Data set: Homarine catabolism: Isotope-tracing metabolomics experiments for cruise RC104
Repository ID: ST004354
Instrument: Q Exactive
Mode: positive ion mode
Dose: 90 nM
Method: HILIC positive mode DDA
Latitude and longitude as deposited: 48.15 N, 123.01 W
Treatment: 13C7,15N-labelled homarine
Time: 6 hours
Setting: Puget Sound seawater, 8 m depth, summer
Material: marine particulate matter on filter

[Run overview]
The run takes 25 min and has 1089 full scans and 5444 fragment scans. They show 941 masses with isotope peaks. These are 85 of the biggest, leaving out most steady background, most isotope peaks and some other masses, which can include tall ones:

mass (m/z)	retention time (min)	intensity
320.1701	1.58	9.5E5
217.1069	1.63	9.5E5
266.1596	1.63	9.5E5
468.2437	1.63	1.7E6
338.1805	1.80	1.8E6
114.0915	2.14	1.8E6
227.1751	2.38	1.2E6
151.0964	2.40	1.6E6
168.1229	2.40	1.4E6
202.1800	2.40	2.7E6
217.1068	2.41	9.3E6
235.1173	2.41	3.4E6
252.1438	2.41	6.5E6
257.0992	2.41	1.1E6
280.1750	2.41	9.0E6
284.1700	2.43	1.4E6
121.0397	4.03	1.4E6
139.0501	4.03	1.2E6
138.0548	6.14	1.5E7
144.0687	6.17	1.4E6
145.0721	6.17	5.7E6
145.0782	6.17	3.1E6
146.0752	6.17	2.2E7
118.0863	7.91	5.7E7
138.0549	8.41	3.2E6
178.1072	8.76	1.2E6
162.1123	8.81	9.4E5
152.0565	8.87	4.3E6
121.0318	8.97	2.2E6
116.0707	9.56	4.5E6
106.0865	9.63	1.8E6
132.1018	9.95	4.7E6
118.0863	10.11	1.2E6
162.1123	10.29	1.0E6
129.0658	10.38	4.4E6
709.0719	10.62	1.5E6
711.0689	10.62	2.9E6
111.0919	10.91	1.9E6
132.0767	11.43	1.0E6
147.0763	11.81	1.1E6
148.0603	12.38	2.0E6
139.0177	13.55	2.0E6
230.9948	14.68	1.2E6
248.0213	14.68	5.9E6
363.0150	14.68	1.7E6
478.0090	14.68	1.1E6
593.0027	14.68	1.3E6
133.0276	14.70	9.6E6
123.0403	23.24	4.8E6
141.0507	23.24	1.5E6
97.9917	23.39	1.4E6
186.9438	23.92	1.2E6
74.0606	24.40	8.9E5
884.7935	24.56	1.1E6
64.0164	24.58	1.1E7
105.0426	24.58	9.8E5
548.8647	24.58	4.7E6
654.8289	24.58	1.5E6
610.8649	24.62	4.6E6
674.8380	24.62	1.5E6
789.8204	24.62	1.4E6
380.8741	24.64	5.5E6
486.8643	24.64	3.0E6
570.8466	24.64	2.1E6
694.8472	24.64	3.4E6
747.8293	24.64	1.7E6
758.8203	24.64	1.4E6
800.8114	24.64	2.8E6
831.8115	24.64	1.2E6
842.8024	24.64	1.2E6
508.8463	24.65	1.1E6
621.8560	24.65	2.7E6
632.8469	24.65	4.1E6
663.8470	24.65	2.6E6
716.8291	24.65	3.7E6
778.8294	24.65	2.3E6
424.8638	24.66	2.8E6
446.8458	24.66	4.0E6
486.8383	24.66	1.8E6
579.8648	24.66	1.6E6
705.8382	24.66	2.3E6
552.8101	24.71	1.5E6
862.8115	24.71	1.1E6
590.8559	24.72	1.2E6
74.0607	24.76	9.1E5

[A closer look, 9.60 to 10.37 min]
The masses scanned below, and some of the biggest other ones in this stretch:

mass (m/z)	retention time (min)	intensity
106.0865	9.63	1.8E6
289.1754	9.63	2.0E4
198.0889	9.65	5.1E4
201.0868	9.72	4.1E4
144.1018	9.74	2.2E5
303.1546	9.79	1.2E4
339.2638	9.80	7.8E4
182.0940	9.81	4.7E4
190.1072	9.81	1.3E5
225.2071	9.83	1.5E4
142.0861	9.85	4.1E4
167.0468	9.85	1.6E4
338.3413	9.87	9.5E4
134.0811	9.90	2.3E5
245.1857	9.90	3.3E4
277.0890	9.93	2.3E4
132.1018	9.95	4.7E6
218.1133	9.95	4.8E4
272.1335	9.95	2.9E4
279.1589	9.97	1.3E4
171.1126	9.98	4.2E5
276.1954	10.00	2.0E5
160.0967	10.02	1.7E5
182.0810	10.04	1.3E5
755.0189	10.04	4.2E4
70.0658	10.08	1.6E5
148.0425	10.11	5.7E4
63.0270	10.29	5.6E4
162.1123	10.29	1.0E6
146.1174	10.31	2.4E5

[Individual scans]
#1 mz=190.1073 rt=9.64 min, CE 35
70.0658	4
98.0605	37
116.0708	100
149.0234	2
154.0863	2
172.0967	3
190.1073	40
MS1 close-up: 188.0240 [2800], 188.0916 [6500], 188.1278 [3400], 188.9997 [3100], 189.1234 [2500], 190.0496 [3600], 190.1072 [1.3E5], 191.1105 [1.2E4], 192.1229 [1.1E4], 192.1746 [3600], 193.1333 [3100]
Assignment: Composition C8H16NO4+; not identified further.
Peaks:
- 70.0658: C4H8N+
- 98.0605: C5H8NO+ (C3H8O3 lost)
- 116.0708: C5H10NO2+ (C3H6O2 lost)
- 190.1073: C8H16NO4+ precursor

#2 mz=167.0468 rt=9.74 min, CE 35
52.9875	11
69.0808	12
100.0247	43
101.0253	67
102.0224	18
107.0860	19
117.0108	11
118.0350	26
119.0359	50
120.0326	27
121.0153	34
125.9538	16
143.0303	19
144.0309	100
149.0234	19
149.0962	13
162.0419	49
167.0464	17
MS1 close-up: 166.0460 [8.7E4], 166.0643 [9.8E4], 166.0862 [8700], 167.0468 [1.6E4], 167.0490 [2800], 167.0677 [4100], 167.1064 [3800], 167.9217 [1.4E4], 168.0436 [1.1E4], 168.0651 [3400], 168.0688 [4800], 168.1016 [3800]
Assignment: Best ion formula, uncertain: C7H12KO2+. This ion alone may not settle the call. Much of the strong signal is not assigned to this ion.

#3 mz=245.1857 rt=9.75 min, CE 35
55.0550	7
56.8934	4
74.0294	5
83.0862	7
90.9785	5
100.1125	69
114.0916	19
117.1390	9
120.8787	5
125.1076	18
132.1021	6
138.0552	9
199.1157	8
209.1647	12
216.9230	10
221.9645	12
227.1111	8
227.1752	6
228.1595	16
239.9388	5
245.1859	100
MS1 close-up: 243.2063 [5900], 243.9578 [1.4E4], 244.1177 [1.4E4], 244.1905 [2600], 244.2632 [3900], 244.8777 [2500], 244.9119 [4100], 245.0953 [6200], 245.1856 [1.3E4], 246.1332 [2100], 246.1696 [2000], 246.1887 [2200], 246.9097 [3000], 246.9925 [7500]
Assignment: C12H25N2O3+; most likely C12H24N2O3 as [M+H]+. No structure assigned.
Peaks:
- 55.0550: C4H7+
- 83.0862: C6H11+
- 100.1125: C6H14N+
- 114.0916: C6H12NO+
- 117.1390: C6H17N2+
- 125.1076: C7H13N2+
- 132.1021: C6H14NO2+
- 209.1647: C12H21N2O+ (2 H2O lost)
- 227.1752: C12H23N2O2+ (H2O lost)
- 228.1595: C12H22NO3+ (NH3 lost)
- 245.1859: C12H25N2O3+ precursor
Possible structures for C12H24N2O3 [M+H]+ (probability):
- 0.48 N-(6-aminohexanoyl)-6-aminohexanoic acid, NCCCCCC(=O)NCCCCCC(=O)O
- 0.09 2-(6-aminohexanoylamino)-4-methylpentanoic acid, CC(C)CC(NC(=O)CCCCCN)C(=O)O
- 0.43 not listed

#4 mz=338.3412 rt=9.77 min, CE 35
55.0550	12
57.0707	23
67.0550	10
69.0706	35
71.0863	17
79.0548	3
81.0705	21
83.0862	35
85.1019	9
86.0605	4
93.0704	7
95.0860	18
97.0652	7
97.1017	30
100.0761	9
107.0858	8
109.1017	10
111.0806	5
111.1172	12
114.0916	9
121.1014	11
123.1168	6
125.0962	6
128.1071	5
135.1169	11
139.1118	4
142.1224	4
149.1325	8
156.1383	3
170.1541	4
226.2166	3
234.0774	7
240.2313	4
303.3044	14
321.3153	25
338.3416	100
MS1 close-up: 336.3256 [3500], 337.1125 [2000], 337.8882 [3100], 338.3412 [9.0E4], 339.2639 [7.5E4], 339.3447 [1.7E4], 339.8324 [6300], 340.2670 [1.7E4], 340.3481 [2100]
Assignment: C22H44NO+; most likely C22H43NO as [M+H]+. No structure assigned.
Peaks:
- 55.0550: C4H7+
- 57.0707: C4H9+
- 67.0550: C5H7+
- 69.0706: C5H9+
- 71.0863: C5H11+
- 79.0548: C6H7+
- 81.0705: C6H9+
- 83.0862: C6H11+
- 85.1019: C6H13+
- 86.0605: C4H8NO+
- 93.0704: C7H9+
- 95.0860: C7H11+
- 97.0652: C6H9O+
- 97.1017: C7H13+
- 100.0761: C5H10NO+
- 107.0858: C8H11+
- 109.1017: C8H13+
- 111.0806: C7H11O+
- 111.1172: C8H15+
- 114.0916: C6H12NO+
- 121.1014: C9H13+
- 123.1168: C9H15+
- 125.0962: C8H13O+
- 128.1071: C7H14NO+
- 135.1169: C10H15+
- 139.1118: C9H15O+
- 142.1224: C8H16NO+
- 149.1325: C11H17+
- 156.1383: C9H18NO+
- 170.1541: C10H20NO+
- 226.2166: C14H28NO+
- 303.3044: C22H39+ (H2O + NH3 lost)
- 321.3153: C22H41O+ (NH3 lost)
- 338.3416: C22H44NO+ precursor

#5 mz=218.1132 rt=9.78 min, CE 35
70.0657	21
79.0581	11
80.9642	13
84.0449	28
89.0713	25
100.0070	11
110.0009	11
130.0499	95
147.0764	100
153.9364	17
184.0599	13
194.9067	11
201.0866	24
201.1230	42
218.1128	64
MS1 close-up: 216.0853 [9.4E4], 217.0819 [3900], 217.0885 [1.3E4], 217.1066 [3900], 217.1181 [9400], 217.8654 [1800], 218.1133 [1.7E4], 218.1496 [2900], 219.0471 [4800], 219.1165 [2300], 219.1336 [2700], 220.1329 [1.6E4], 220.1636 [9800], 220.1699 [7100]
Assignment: C8H16N3O4+; most likely C8H15N3O4 as [M+H]+. No structure assigned.
Peaks:
- 70.0657: C4H8N+
- 84.0449: C4H6NO+
- 89.0713: C3H9N2O+
- 130.0499: C5H8NO3+ (C3H8N2O lost)
- 147.0764: C5H11N2O3+ (C3H5NO lost)
- 201.0866: C8H13N2O4+ (NH3 lost)
- 218.1128: C8H16N3O4+ precursor
Possible structures for C8H15N3O4 [M+H]+ (probability):
- 0.13 Alanyl-l-glutamine, CC(N)C(=O)NC(CCC(N)=O)C(=O)O
- 0.04 5-amino-2-(3-aminopropanoylamino)-5-oxopentanoic acid, NCCC(=O)NC(CCC(N)=O)C(=O)O (in silico)
- 0.83 not listed

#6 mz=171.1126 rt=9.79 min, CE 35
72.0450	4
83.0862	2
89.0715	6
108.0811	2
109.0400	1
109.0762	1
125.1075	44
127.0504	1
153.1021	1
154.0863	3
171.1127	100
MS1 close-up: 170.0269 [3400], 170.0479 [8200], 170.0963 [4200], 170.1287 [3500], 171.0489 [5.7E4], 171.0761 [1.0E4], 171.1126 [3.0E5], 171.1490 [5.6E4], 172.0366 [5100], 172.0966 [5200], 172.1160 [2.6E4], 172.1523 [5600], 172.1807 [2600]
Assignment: C8H15N2O2+; most likely C8H14N2O2 as [M+H]+. No structure assigned. Likely class: Carboxylic acids and derivatives.
Peaks:
- 72.0450: C3H6NO+ (C5H9NO lost)
- 89.0715: C3H9N2O+ (C5H6O lost)
- 108.0811: C7H10N+ (CH5NO2 lost)
- 125.1075: C7H13N2+ (CH2O2 lost)
- 154.0863: C8H12NO2+ (NH3 lost)
- 171.1127: C8H15N2O2+ precursor

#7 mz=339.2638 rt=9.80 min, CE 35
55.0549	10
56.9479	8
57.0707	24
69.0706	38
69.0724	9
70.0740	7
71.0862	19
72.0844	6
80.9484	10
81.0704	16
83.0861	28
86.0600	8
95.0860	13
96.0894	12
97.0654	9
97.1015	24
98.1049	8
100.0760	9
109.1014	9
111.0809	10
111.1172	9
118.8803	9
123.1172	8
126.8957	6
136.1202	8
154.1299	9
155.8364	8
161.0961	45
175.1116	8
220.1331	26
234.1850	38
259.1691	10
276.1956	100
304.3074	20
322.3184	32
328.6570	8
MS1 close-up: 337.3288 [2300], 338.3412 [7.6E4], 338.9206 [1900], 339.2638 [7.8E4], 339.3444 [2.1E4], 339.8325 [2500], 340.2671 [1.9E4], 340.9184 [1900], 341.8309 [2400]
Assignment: Low-mass fragments fit 123.1172 C9H15+, 111.1172 C8H15+, 111.0809 C7H11O+, 109.1014 C8H13+, 100.0760 C5H10NO+, 97.1015 C7H13+, 97.0654 C6H9O+, 95.0860 C7H11+, 86.0600 C4H8NO+, 83.0861 C6H11+, 81.0704 C6H9+, 71.0862 C5H11+.

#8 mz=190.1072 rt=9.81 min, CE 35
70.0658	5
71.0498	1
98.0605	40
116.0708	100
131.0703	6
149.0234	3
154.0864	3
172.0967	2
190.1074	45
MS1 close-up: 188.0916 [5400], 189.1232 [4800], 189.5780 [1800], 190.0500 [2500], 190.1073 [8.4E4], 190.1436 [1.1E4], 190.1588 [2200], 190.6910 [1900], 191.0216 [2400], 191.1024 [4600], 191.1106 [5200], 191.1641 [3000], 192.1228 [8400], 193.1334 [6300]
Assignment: Composition C8H16NO4+; not identified further. Likely class: Carboxylic acids and derivatives.
Peaks:
- 70.0658: C4H8N+
- 98.0605: C5H8NO+ (C3H8O3 lost)
- 116.0708: C5H10NO2+ (C3H6O2 lost)
- 131.0703: C6H11O3+ (C2H5NO lost)
- 190.1074: C8H16NO4+ precursor

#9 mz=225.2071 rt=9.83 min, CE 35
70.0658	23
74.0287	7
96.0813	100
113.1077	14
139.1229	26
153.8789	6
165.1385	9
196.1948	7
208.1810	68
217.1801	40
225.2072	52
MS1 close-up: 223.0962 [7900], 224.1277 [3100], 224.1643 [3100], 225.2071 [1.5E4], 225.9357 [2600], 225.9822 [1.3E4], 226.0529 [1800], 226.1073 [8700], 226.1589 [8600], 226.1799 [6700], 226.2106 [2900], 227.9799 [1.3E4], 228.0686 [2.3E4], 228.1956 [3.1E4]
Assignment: C12H25N4+; most likely C12H24N4 as [M+H]+. No structure assigned.
Peaks:
- 70.0658: C4H8N+
- 96.0813: C6H10N+
- 113.1077: C6H13N2+
- 139.1229: C8H15N2+ (C4H10N2 lost)
- 165.1385: C10H17N2+ (C2H8N2 lost)
- 208.1810: C12H22N3+ (NH3 lost)
- 225.2072: C12H25N4+ precursor
Possible structures for C12H24N4 [M+H]+ (probability):
- 0.14 CC1CC2NC(C)NC3NC(C)CC(N1)C23
- 0.10 5,12-dimethyl-1,4,8,11-tetrazacyclotetradeca-4,11-diene, CC1=NCCNCCC(C)=NCCNCC1
- 0.04 CC1CC2NC(C)CC3NC(C)CC(N1)N32
- 0.72 not listed

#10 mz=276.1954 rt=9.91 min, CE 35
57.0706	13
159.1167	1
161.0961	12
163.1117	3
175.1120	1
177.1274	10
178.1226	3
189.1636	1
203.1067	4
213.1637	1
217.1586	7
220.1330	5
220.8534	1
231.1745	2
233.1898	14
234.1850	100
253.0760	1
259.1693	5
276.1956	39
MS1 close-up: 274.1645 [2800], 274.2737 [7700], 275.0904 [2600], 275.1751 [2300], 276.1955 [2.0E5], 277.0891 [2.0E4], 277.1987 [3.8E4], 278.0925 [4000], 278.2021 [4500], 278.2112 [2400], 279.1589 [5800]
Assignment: Composition C17H26NO2+; not identified further.
Peaks:
- 57.0706: C4H9+
- 161.0961: C11H13O+
- 177.1274: C12H17O+ (C5H9NO lost)
- 217.1586: C15H21O+ (C2H5NO lost)
- 220.1330: C13H18NO2+ (C4H8 lost)
- 233.1898: C16H25O+ (HNCO lost)
- 234.1850: C15H24NO+ (C2H2O lost)
- 259.1693: C17H23O2+ (NH3 lost)
- 276.1956: C17H26NO2+ precursor
Possible structures for C17H25NO2 [M+H]+ (probability):
- 0.10 CC(C)(C)c1cc(C2CC(=O)N2)cc(C(C)(C)C)c1O (in silico)
- 0.03 3-(3,5-ditert-butyl-2-hydroxyphenyl)prop-2-enamide, CC(C)(C)c1cc(C=CC(N)=O)c(O)c(C(C)(C)C)c1
- 0.87 not listed

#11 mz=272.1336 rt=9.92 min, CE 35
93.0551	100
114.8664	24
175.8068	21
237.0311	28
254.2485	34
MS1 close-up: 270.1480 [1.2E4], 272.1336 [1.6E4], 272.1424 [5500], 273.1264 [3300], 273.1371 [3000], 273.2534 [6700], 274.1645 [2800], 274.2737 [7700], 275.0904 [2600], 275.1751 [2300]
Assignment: Composition C9H22NO8+; not identified further. A better scan would help confirm this.

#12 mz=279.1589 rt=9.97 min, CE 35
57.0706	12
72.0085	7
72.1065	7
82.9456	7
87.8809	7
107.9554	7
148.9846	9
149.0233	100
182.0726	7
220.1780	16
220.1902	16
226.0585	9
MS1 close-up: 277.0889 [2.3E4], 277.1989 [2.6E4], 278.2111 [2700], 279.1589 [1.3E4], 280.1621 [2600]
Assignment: C16H23O4+; most likely C16H22O4 as [M+H]+. No structure assigned.
Peaks:
- 57.0706: C4H9+
- 149.0233: C8H5O3+

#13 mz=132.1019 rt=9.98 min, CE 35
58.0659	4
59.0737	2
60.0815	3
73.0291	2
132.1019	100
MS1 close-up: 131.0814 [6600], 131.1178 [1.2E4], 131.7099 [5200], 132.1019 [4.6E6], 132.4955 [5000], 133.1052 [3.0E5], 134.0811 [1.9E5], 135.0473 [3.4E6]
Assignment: Likely Beta-alanine betaine, C[N+](C)(C)CCC(=O)[O-] or a close isomer (C6H13NO2, [M+H]+). Likely class: Organonitrogen compounds.
Peaks:
- 58.0659: C3H8N+ dimethyliminium
- 60.0815: C3H10N+ protonated trimethylamine
- 73.0291: C3H5O2+ (C3H9N lost)
- 132.1019: C6H14NO2+ precursor

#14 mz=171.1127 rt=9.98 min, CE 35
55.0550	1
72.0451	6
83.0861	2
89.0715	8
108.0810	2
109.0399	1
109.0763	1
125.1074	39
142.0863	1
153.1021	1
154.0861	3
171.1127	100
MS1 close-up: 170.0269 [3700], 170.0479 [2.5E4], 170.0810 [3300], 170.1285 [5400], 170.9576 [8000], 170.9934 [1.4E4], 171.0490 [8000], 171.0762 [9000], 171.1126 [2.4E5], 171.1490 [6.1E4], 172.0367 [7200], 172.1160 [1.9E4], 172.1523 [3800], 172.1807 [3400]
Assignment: C8H15N2O2+; most likely C8H14N2O2 as [M+H]+. No structure assigned. Likely class: Carboxylic acids and derivatives.
Peaks:
- 72.0451: C3H6NO+ (C5H9NO lost)
- 83.0861: C6H11+ (C2H4N2O2 lost)
- 89.0715: C3H9N2O+ (C5H6O lost)
- 108.0810: C7H10N+ (CH5NO2 lost)
- 125.1074: C7H13N2+ (CH2O2 lost)
- 154.0861: C8H12NO2+ (NH3 lost)
- 171.1127: C8H15N2O2+ precursor

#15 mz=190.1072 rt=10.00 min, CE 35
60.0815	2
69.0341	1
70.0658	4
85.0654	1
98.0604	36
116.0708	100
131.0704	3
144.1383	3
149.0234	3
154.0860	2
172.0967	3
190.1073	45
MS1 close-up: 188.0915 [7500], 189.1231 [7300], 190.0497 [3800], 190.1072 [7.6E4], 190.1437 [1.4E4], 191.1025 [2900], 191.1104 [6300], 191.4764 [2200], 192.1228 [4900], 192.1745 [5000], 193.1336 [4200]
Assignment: Composition C8H16NO4+; not identified further.
Peaks:
- 98.0604: C5H8NO+ (C3H8O3 lost)
- 116.0708: C5H10NO2+ (C3H6O2 lost)
- 190.1073: C8H16NO4+ precursor

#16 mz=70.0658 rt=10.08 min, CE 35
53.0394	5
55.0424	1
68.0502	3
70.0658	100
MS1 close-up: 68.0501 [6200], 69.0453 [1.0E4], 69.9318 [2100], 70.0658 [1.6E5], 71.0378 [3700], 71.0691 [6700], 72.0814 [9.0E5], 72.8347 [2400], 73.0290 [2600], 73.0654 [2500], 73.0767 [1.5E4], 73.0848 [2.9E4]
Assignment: Best ion formula, uncertain: C4H8N+.
Peaks:
- 53.0394: C4H5+ (NH3 lost)
- 70.0658: C4H8N+ precursor

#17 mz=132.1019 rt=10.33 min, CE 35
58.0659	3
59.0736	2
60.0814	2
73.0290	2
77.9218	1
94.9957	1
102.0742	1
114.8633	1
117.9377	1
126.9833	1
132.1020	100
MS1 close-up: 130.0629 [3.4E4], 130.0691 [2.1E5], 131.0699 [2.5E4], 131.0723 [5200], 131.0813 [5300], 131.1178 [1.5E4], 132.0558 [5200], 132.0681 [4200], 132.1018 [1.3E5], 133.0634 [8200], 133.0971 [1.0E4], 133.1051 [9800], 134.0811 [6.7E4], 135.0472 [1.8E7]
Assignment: Likely Beta-alanine betaine, C[N+](C)(C)CCC(=O)[O-] or a close isomer (C6H13NO2, [M+H]+).
Peaks:
- 58.0659: C3H8N+ dimethyliminium
- 60.0814: C3H10N+ protonated trimethylamine
- 73.0290: C3H5O2+ (C3H9N lost)
- 132.1020: C6H14NO2+ precursor

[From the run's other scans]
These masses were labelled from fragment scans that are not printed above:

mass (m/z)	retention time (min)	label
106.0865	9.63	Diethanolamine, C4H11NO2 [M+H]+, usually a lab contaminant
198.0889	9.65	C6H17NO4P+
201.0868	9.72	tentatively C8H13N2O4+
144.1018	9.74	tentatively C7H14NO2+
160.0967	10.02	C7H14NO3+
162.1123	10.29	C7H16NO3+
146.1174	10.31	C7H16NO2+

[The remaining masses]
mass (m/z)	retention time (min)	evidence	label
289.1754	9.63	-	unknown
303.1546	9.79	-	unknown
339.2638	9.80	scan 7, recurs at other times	unknown (perhaps background, or a peak's tail)
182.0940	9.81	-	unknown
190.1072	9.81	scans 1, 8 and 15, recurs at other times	C8H16NO4+ (perhaps background, or a peak's tail)
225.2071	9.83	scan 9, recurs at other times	probably C12H24N4 [M+H]+ (perhaps background, or a peak's tail)
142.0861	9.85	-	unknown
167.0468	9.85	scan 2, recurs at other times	tentatively C7H12KO2+ (the spectrum may be mixed) (perhaps background, or a peak's tail)
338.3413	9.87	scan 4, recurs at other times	probably C22H43NO [M+H]+ (perhaps background, or a peak's tail)
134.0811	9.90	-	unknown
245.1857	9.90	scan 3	probably C12H24N2O3 [M+H]+
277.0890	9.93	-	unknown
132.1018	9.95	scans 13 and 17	likely Beta-alanine betaine or an isomer, C6H13NO2 [M+H]+
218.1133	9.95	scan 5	probably C8H15N3O4 [M+H]+
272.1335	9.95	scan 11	probably C9H22NO8+
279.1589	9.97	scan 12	probably C16H22O4 [M+H]+
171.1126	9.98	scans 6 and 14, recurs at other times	probably C8H14N2O2 [M+H]+ (perhaps background, or a peak's tail)
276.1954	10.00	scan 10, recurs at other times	C17H26NO2+ (perhaps background, or a peak's tail)
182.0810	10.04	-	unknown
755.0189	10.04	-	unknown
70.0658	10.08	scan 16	tentatively C4H8N+
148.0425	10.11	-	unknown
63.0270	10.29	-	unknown